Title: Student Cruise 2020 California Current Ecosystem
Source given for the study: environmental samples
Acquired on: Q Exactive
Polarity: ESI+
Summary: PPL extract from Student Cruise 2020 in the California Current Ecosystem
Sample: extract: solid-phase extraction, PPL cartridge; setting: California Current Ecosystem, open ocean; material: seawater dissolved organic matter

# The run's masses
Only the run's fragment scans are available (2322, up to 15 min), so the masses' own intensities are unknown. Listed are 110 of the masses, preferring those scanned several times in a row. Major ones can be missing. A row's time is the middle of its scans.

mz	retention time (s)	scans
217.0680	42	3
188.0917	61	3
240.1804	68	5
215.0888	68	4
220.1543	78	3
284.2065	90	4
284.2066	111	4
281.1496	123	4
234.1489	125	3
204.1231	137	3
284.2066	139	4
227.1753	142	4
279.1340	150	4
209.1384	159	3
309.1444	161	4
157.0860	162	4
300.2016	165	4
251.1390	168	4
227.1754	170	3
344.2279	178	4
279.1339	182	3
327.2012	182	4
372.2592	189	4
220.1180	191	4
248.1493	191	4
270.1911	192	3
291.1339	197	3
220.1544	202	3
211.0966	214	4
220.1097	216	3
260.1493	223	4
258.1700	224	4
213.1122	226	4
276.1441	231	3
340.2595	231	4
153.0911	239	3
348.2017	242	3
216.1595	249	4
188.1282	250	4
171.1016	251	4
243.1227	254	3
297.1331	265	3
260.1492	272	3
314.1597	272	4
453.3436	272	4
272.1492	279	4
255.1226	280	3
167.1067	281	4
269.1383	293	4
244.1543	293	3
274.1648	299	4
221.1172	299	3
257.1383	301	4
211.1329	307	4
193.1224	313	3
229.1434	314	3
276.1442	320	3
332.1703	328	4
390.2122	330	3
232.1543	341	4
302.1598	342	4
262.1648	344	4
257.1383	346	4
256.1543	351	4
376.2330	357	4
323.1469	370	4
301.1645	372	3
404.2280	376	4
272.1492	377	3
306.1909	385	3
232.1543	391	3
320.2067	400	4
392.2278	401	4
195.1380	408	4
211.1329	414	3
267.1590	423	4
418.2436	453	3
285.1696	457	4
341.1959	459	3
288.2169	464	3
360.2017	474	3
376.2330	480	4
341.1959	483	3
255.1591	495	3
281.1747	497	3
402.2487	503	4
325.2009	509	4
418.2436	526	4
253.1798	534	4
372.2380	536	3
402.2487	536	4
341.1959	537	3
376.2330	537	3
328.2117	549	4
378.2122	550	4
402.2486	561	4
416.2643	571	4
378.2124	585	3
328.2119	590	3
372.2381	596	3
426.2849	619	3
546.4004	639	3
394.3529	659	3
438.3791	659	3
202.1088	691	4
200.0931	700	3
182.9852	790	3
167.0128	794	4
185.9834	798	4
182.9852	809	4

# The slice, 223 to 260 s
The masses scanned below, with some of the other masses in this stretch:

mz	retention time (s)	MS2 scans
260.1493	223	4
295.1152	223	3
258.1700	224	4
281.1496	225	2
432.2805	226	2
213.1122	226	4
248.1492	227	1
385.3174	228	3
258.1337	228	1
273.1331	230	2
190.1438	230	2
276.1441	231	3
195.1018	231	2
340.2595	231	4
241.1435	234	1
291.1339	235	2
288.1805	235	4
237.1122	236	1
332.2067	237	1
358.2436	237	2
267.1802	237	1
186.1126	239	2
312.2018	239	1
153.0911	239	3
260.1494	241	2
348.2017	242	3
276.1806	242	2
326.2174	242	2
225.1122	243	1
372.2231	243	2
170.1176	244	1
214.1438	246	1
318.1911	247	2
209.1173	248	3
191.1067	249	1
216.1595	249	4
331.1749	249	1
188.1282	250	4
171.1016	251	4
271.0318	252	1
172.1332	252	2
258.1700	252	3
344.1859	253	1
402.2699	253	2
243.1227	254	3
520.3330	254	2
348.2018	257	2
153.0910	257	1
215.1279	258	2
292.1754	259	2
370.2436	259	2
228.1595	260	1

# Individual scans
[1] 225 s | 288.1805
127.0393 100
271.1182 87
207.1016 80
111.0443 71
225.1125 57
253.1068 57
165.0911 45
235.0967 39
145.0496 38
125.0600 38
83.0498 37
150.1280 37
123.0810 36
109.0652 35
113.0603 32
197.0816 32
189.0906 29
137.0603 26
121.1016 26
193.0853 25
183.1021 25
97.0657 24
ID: Ion formula probably C14H26NO5+.
Fragment ions: 225.1125: C12H17O4+; 207.1016: C12H15O3+; 183.1021: C10H15O3+ loss of C4H11NO2; 150.1280: C10H16N+ loss of C4H10O5; 145.0496: C6H9O4+ loss of C8H17NO; 137.0603: C8H9O2+; 127.0393: C6H7O3+ loss of C8H19NO2; 125.0600: C7H9O2+ loss of C7H17NO3; 113.0603: C6H9O2+ loss of C8H17NO3; 111.0443: C6H7O2+ loss of C8H19NO3; 109.0652: C7H9O+ loss of C7H17NO4; 97.0657: C6H9O+ loss of C8H17NO4; 83.0498: C5H7O+

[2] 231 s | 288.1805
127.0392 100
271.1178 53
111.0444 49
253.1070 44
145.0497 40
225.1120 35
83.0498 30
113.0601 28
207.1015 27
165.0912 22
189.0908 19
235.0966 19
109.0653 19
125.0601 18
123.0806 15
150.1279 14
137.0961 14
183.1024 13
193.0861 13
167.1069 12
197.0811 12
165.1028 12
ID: Ion formula probably C14H26NO5+.
Fragment ions: 225.1120: C12H17O4+; 207.1015: C12H15O3+; 193.0861: C11H13O3+; 189.0908: C12H13O2+; 183.1024: C10H15O3+ loss of C4H11NO2; 167.1069: C10H15O2+ loss of C4H11NO3; 150.1279: C10H16N+ loss of C4H10O5; 145.0497: C6H9O4+ loss of C8H17NO; 127.0392: C6H7O3+ loss of C8H19NO2; 125.0601: C7H9O2+ loss of C7H17NO3; 113.0601: C6H9O2+ loss of C8H17NO3; 111.0444: C6H7O2+ loss of C8H19NO3; 109.0653: C7H9O+ loss of C7H17NO4; 83.0498: C5H7O+

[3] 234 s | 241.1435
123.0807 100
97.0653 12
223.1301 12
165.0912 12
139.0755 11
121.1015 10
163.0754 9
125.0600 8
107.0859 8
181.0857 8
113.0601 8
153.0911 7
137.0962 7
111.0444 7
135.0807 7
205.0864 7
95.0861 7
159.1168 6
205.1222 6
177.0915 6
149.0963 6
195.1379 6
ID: Composition C13H21O4+; not identified further.
Fragment ions: 205.1222: C13H17O2+ loss of 2 H2O; 195.1379: C12H19O2+ loss of CH2O2; 181.0857: C10H13O3+ loss of C3H8O; 177.0915: C11H13O2+; 165.0912: C10H13O2+ loss of C3H8O2; 163.0754: C10H11O2+; 159.1168: C12H15+; 153.0911: C9H13O2+ loss of C4H8O2; 149.0963: C10H13O+ loss of C3H8O3; 139.0755: C8H11O2+ loss of C5H10O2; 135.0807: C9H11O+ loss of C4H10O3; 125.0600: C7H9O2+ loss of C6H12O2; 113.0601: C6H9O2+ loss of C7H12O2; 111.0444: C6H7O2+ loss of C7H14O2; 107.0859: C8H11+ loss of C5H10O4; 97.0653: C6H9O+ loss of C7H12O3; 95.0861: C7H11+ loss of C6H10O4

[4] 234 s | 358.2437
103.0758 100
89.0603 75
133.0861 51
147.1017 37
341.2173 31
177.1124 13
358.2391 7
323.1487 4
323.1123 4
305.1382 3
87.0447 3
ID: [M+NH4]+ of C15H32O8, probably COCCOCCOCCOCCOCCOCCOCCO. Likely class: Organooxygen compounds.
Fragment ions: 341.2173: C15H33O8+ loss of NH3; 177.1124: C8H17O4+; 147.1017: C7H15O3+; 133.0861: C6H13O3+; 103.0758: C5H11O2+; 89.0603: C4H9O2+
Structure candidates for C15H32O8 [M+NH4]+, most likely first: COCCOCCOCCOCCOCCOCCOCCO, p=0.76; something else, p=0.24

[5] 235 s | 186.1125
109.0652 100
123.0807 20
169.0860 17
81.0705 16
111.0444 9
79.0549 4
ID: Composition C9H16NO3+; not identified further.
Fragment ions: 169.0860: C9H13O3+ loss of NH3; 111.0444: C6H7O2+ loss of C3H9NO; 109.0652: C7H9O+ loss of C2H7NO2; 81.0705: C6H9+ loss of C3H7NO3

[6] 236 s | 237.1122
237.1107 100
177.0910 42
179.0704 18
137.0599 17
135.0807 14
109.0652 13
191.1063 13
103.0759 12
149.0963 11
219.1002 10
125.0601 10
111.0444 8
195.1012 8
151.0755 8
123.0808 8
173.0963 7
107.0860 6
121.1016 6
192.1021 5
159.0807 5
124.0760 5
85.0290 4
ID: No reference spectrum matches. No formula scored well. Mass differences fit C2H2O to 195.1012, CH2O2 to 191.1063, C2H4O2 to 177.0910, CH2O2 + H2O to 173.0963. Low-mass fragments fit 173.0963 C12H13O+, 159.0807 C11H11O+, 149.0963 C10H13O+, 135.0807 C9H11O+, 125.0601 C7H9O2+, 111.0444 C6H7O2+, 109.0652 C7H9O+, 107.0860 C8H11+, 103.0759 C5H11O2+, 85.0290 C4H5O2+.

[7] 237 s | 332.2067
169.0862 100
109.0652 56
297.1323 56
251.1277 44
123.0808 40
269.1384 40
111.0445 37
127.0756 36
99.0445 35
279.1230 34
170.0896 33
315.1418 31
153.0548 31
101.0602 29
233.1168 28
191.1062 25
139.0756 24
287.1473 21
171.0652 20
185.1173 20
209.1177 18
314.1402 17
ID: Ion formula probably C16H30NO6+.
Fragment ions: 269.1384: C14H21O5+; 251.1277: C14H19O4+; 185.1173: C10H17O3+ loss of C6H13NO3; 171.0652: C8H11O4+ loss of C8H19NO2; 169.0862: C9H13O3+ loss of C7H17NO3; 153.0548: C8H9O3+; 139.0756: C8H11O2+ loss of C8H19NO4; 127.0756: C7H11O2+; 111.0445: C6H7O2+; 109.0652: C7H9O+; 101.0602: C5H9O2+; 99.0445: C5H7O2+

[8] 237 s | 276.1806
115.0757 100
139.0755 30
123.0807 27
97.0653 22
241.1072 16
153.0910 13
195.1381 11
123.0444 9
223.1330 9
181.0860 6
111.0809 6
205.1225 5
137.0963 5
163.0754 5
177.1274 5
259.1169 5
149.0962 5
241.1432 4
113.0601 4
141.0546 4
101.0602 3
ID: Ion C13H26NO5+, likely [M+NH4]+ of C13H22O5; structure open.
Fragment ions: 223.1330: C13H19O3+ loss of 2 H2O + NH3; 205.1225: C13H17O2+; 195.1381: C12H19O2+; 181.0860: C10H13O3+; 177.1274: C12H17O+; 163.0754: C10H11O2+; 149.0962: C10H13O+; 139.0755: C8H11O2+; 123.0444: C7H7O2+; 115.0757: C6H11O2+ loss of C7H15NO3; 111.0809: C7H11O+ loss of C6H15NO4; 97.0653: C6H9O+ loss of C7H17NO4

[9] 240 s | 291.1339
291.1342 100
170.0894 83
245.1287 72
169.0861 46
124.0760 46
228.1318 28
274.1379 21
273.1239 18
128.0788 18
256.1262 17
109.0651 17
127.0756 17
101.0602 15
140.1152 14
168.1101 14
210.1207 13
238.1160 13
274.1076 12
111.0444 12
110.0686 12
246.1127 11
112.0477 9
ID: Composition C15H19N2O4+; not identified further.
Fragment ions: 291.1342: C15H19N2O4+ precursor; 274.1076: C15H16NO4+ loss of NH3; 273.1239: C15H17N2O3+ loss of H2O; 246.1127: C14H16NO3+ loss of CH3NO; 245.1287: C14H17N2O2+ loss of CH2O2; 169.0861: C9H13O3+ loss of C6H6N2O; 127.0756: C7H11O2+ loss of C8H8N2O2; 124.0760: C7H10NO+ loss of C8H9NO3; 111.0444: C6H7O2+ loss of C9H12N2O2; 109.0651: C7H9O+ loss of C8H10N2O3; 101.0602: C5H9O2+ loss of C10H10N2O2

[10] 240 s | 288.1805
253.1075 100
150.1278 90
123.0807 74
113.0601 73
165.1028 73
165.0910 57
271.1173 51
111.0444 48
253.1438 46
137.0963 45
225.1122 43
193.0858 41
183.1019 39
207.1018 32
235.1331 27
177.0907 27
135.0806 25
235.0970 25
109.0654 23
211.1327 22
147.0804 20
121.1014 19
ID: Ion formula probably C14H26NO5+.
Fragment ions: 253.1438: C14H21O4+ loss of H2O + NH3; 235.1331: C14H19O3+ loss of 2 H2O + NH3; 225.1122: C12H17O4+; 211.1327: C12H19O3+ loss of C2H7NO2; 207.1018: C12H15O3+; 193.0858: C11H13O3+; 183.1019: C10H15O3+ loss of C4H11NO2; 177.0907: C11H13O2+; 150.1278: C10H16N+ loss of C4H10O5; 147.0804: C10H11O+; 135.0806: C9H11O+; 113.0601: C6H9O2+ loss of C8H17NO3; 111.0444: C6H7O2+ loss of C8H19NO3; 109.0654: C7H9O+ loss of C7H17NO4

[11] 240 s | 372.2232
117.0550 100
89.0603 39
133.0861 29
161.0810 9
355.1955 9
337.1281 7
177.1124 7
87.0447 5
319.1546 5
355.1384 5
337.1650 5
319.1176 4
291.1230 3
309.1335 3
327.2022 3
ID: [M+NH4]+ of C15H30O9, probably COC(=O)COCCOCCOCCOCCOCCOCCO. Likely class: Carboxylic acids and derivatives.
Fragment ions: 177.1124: C8H17O4+ loss of C7H17NO5; 161.0810: C7H13O4+; 133.0861: C6H13O3+; 117.0550: C5H9O3+; 89.0603: C4H9O2+; 87.0447: C4H7O2+
Structure candidates for C15H30O9 [M+NH4]+, most likely first: COC(=O)COCCOCCOCCOCCOCCOCCO, p=0.71; O=C(O)CCOCCOCCOCCOCCOCCOCCO, p=0.05; something else, p=0.24

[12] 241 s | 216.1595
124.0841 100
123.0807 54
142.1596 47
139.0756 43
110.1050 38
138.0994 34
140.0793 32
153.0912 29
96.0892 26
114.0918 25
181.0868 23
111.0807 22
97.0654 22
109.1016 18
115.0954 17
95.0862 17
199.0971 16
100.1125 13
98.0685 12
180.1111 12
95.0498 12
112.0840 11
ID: Composition C11H22NO3+; not identified further.

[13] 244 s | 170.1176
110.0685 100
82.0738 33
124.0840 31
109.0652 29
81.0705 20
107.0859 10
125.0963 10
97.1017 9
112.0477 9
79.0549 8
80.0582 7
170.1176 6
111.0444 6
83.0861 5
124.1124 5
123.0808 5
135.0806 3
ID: Composition C9H16NO2+; not identified further. Much of the strong signal is not assigned to this ion.

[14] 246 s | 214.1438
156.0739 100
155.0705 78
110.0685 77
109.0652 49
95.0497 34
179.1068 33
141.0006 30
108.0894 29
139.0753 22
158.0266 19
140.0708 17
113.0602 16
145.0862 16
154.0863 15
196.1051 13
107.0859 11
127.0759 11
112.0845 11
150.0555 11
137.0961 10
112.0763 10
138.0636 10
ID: Composition C11H20NO3+; not identified further.
Fragment ions: 179.1068: C11H15O2+ loss of H2O + NH3; 155.0705: C8H11O3+ loss of C3H9N; 154.0863: C8H12NO2+ loss of C3H8O; 145.0862: C7H13O3+ loss of C4H7N; 140.0708: C7H10NO2+ loss of C4H10O; 139.0753: C8H11O2+ loss of C3H9NO; 127.0759: C7H11O2+ loss of C4H9NO; 113.0602: C6H9O2+ loss of C5H11NO; 112.0763: C6H10NO+ loss of C5H10O2; 109.0652: C7H9O+ loss of C4H11NO2; 107.0859: C8H11+ loss of C3H9NO3; 95.0497: C6H7O+ loss of C5H13NO2

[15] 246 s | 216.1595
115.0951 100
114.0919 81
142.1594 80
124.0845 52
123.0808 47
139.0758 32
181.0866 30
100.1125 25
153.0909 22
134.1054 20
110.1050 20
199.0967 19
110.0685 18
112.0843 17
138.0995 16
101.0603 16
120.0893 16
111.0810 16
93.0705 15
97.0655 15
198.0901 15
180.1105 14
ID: Ion C11H22NO3+, likely [M+H]+ of C11H21NO3; structure open.

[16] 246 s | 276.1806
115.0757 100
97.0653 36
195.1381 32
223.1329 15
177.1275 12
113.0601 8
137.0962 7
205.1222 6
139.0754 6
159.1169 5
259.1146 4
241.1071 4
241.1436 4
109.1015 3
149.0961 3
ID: Ion C13H26NO5+, likely [M+NH4]+ of C13H22O5; structure open.
Fragment ions: 223.1329: C13H19O3+ loss of 2 H2O + NH3; 205.1222: C13H17O2+; 195.1381: C12H19O2+; 177.1275: C12H17O+; 159.1169: C12H15+; 139.0754: C8H11O2+; 115.0757: C6H11O2+ loss of C7H15NO3; 113.0601: C6H9O2+ loss of C7H17NO3; 97.0653: C6H9O+ loss of C7H17NO4

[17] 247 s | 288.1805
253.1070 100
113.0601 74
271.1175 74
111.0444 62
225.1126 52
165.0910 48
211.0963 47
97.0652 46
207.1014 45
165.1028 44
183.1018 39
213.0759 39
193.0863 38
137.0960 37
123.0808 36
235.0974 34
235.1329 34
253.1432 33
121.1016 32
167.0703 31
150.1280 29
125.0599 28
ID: Ion formula probably C14H26NO5+.
Fragment ions: 235.1329: C14H19O3+ loss of 2 H2O + NH3; 225.1126: C12H17O4+; 211.0963: C11H15O4+; 207.1014: C12H15O3+; 193.0863: C11H13O3+; 183.1018: C10H15O3+ loss of C4H11NO2; 150.1280: C10H16N+ loss of C4H10O5; 125.0599: C7H9O2+ loss of C7H17NO3; 113.0601: C6H9O2+ loss of C8H17NO3; 111.0444: C6H7O2+ loss of C8H19NO3; 97.0652: C6H9O+ loss of C8H17NO4

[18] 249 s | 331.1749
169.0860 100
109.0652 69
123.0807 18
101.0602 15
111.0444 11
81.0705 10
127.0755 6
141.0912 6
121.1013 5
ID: Ion formula probably C16H27O7+.
Fragment ions: 169.0860: C9H13O3+ loss of C7H14O4; 141.0912: C8H13O2+ loss of C8H14O5; 127.0755: C7H11O2+; 111.0444: C6H7O2+; 109.0652: C7H9O+; 101.0602: C5H9O2+; 81.0705: C6H9+

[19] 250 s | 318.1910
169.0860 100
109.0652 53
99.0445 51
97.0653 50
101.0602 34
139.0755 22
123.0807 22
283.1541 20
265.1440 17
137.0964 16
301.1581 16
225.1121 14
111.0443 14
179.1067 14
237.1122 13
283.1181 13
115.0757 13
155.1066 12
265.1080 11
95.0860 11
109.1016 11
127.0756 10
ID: Ion C15H28NO6+, likely [M+NH4]+ of C15H24O6; structure open.
Fragment ions: 283.1541: C15H23O5+ loss of H2O + NH3; 265.1440: C15H21O4+ loss of 2 H2O + NH3; 237.1122: C13H17O4+; 225.1121: C12H17O4+; 169.0860: C9H13O3+ loss of C6H15NO3; 155.1066: C9H15O2+ loss of C6H13NO4; 139.0755: C8H11O2+ loss of C7H17NO4; 127.0756: C7H11O2+ loss of C8H17NO4; 115.0757: C6H11O2+; 111.0443: C6H7O2+; 109.1016: C8H13+; 109.0652: C7H9O+; 101.0602: C5H9O2+; 99.0445: C5H7O2+; 97.0653: C6H9O+; 95.0860: C7H11+

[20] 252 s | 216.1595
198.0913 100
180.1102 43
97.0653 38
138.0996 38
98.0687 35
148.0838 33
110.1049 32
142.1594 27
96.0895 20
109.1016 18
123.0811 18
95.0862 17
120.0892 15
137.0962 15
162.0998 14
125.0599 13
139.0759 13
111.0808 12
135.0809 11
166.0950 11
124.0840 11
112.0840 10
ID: Ion formula probably C11H22NO3+.

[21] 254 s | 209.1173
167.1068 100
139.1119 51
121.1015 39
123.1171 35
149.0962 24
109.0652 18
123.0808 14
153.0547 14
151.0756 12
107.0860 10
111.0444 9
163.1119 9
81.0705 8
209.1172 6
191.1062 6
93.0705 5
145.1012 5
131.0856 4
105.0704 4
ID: Composition C12H17O3+; not identified further.
Fragment ions: 209.1172: C12H17O3+ precursor; 167.1068: C10H15O2+ loss of C2H2O; 163.1119: C11H15O+ loss of CH2O2; 153.0547: C8H9O3+ loss of C4H8; 151.0756: C9H11O2+ loss of C3H6O; 149.0962: C10H13O+ loss of C2H4O2; 145.1012: C11H13+ loss of CH2O2 + H2O; 139.1119: C9H15O+ loss of C3H2O2; 131.0856: C10H11+ loss of C2H6O3; 123.1171: C9H15+ loss of C3H2O3; 111.0444: C6H7O2+ loss of C6H10O; 109.0652: C7H9O+ loss of C5H8O2; 107.0860: C8H11+ loss of C4H6O3; 93.0705: C7H9+ loss of C5H8O3; 81.0705: C6H9+ loss of C6H8O3

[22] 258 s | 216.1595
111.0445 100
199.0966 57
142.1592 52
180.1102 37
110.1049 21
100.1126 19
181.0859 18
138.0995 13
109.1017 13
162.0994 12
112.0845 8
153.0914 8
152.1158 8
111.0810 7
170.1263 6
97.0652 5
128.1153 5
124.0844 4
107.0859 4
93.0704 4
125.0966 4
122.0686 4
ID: Ion formula probably C11H22NO3+.
Fragment ions: 153.0914: C9H13O2+; 142.1592: C9H20N+ loss of C2H2O3; 111.0810: C7H11O+ loss of C4H11NO2; 111.0445: C6H7O2+; 109.1017: C8H13+ loss of C3H9NO3; 107.0859: C8H11+; 100.1126: C6H14N+ loss of C5H8O3; 97.0652: C6H9O+ loss of C5H13NO2

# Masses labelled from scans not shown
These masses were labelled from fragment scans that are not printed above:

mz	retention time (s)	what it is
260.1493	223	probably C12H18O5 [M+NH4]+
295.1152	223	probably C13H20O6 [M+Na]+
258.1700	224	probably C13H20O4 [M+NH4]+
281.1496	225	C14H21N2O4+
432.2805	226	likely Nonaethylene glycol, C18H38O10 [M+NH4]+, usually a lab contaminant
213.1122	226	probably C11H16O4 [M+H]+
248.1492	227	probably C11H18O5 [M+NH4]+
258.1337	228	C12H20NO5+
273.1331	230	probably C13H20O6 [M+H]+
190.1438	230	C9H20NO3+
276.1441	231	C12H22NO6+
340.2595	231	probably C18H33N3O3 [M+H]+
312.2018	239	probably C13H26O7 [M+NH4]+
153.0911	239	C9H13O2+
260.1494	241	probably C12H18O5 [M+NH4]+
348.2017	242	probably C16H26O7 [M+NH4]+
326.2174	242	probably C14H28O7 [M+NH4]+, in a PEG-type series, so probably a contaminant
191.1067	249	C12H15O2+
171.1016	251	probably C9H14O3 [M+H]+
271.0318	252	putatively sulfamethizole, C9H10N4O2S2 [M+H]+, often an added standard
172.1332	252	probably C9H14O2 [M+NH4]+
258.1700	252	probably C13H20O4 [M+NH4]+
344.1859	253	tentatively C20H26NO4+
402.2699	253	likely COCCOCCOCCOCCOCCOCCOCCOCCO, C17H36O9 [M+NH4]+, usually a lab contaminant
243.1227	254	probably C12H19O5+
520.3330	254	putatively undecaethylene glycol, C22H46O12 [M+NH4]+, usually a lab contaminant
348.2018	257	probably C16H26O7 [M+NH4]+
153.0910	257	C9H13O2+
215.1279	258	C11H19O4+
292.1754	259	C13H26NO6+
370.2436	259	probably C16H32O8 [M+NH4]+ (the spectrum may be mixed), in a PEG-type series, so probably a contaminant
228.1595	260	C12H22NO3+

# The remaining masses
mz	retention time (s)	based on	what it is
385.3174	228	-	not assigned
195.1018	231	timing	probably [M+H-H2O]+ of the molecule that gives 213.1122 (C11H16O4)
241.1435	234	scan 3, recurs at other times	C13H21O4+ (perhaps background, or a peak's tail)
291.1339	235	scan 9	C15H19N2O4+
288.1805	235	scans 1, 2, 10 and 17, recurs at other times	tentatively C14H26NO5+ (perhaps background, or a peak's tail)
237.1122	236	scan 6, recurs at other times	not assigned (perhaps background, or a peak's tail)
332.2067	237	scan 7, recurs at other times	tentatively C16H30NO6+ (perhaps background, or a peak's tail)
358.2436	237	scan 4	likely COCCOCCOCCOCCOCCOCCOCCO, C15H32O8 [M+NH4]+, usually a lab contaminant
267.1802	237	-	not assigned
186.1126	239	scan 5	C9H16NO3+
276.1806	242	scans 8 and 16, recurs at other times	probably C13H22O5 [M+NH4]+ (perhaps background, or a peak's tail)
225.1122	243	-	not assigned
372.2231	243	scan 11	likely COC(=O)COCCOCCOCCOCCOCCOCCO, C15H30O9 [M+NH4]+, usually a lab contaminant
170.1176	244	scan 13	probably C9H16NO2+ (the spectrum may be mixed)
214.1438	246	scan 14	C11H20NO3+
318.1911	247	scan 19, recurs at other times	probably C15H24O6 [M+NH4]+ (perhaps background, or a peak's tail)
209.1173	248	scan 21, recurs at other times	C12H17O3+ (perhaps background, or a peak's tail)
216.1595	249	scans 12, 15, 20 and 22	probably C11H21NO3 [M+H]+
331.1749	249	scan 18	tentatively C16H27O7+
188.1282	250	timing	probably [M+NH4]+ of the molecule that gives 171.1016 (C9H14O3)

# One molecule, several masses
- At 226 s, 2 masses probably come from one molecule, C11H16O4: 213.1122 [M+H]+ and 195.1018 [M+H-H2O]+.
- At 251 s, 2 masses probably come from one molecule, C9H14O3: 171.1016 [M+H]+ and 188.1282 [M+NH4]+.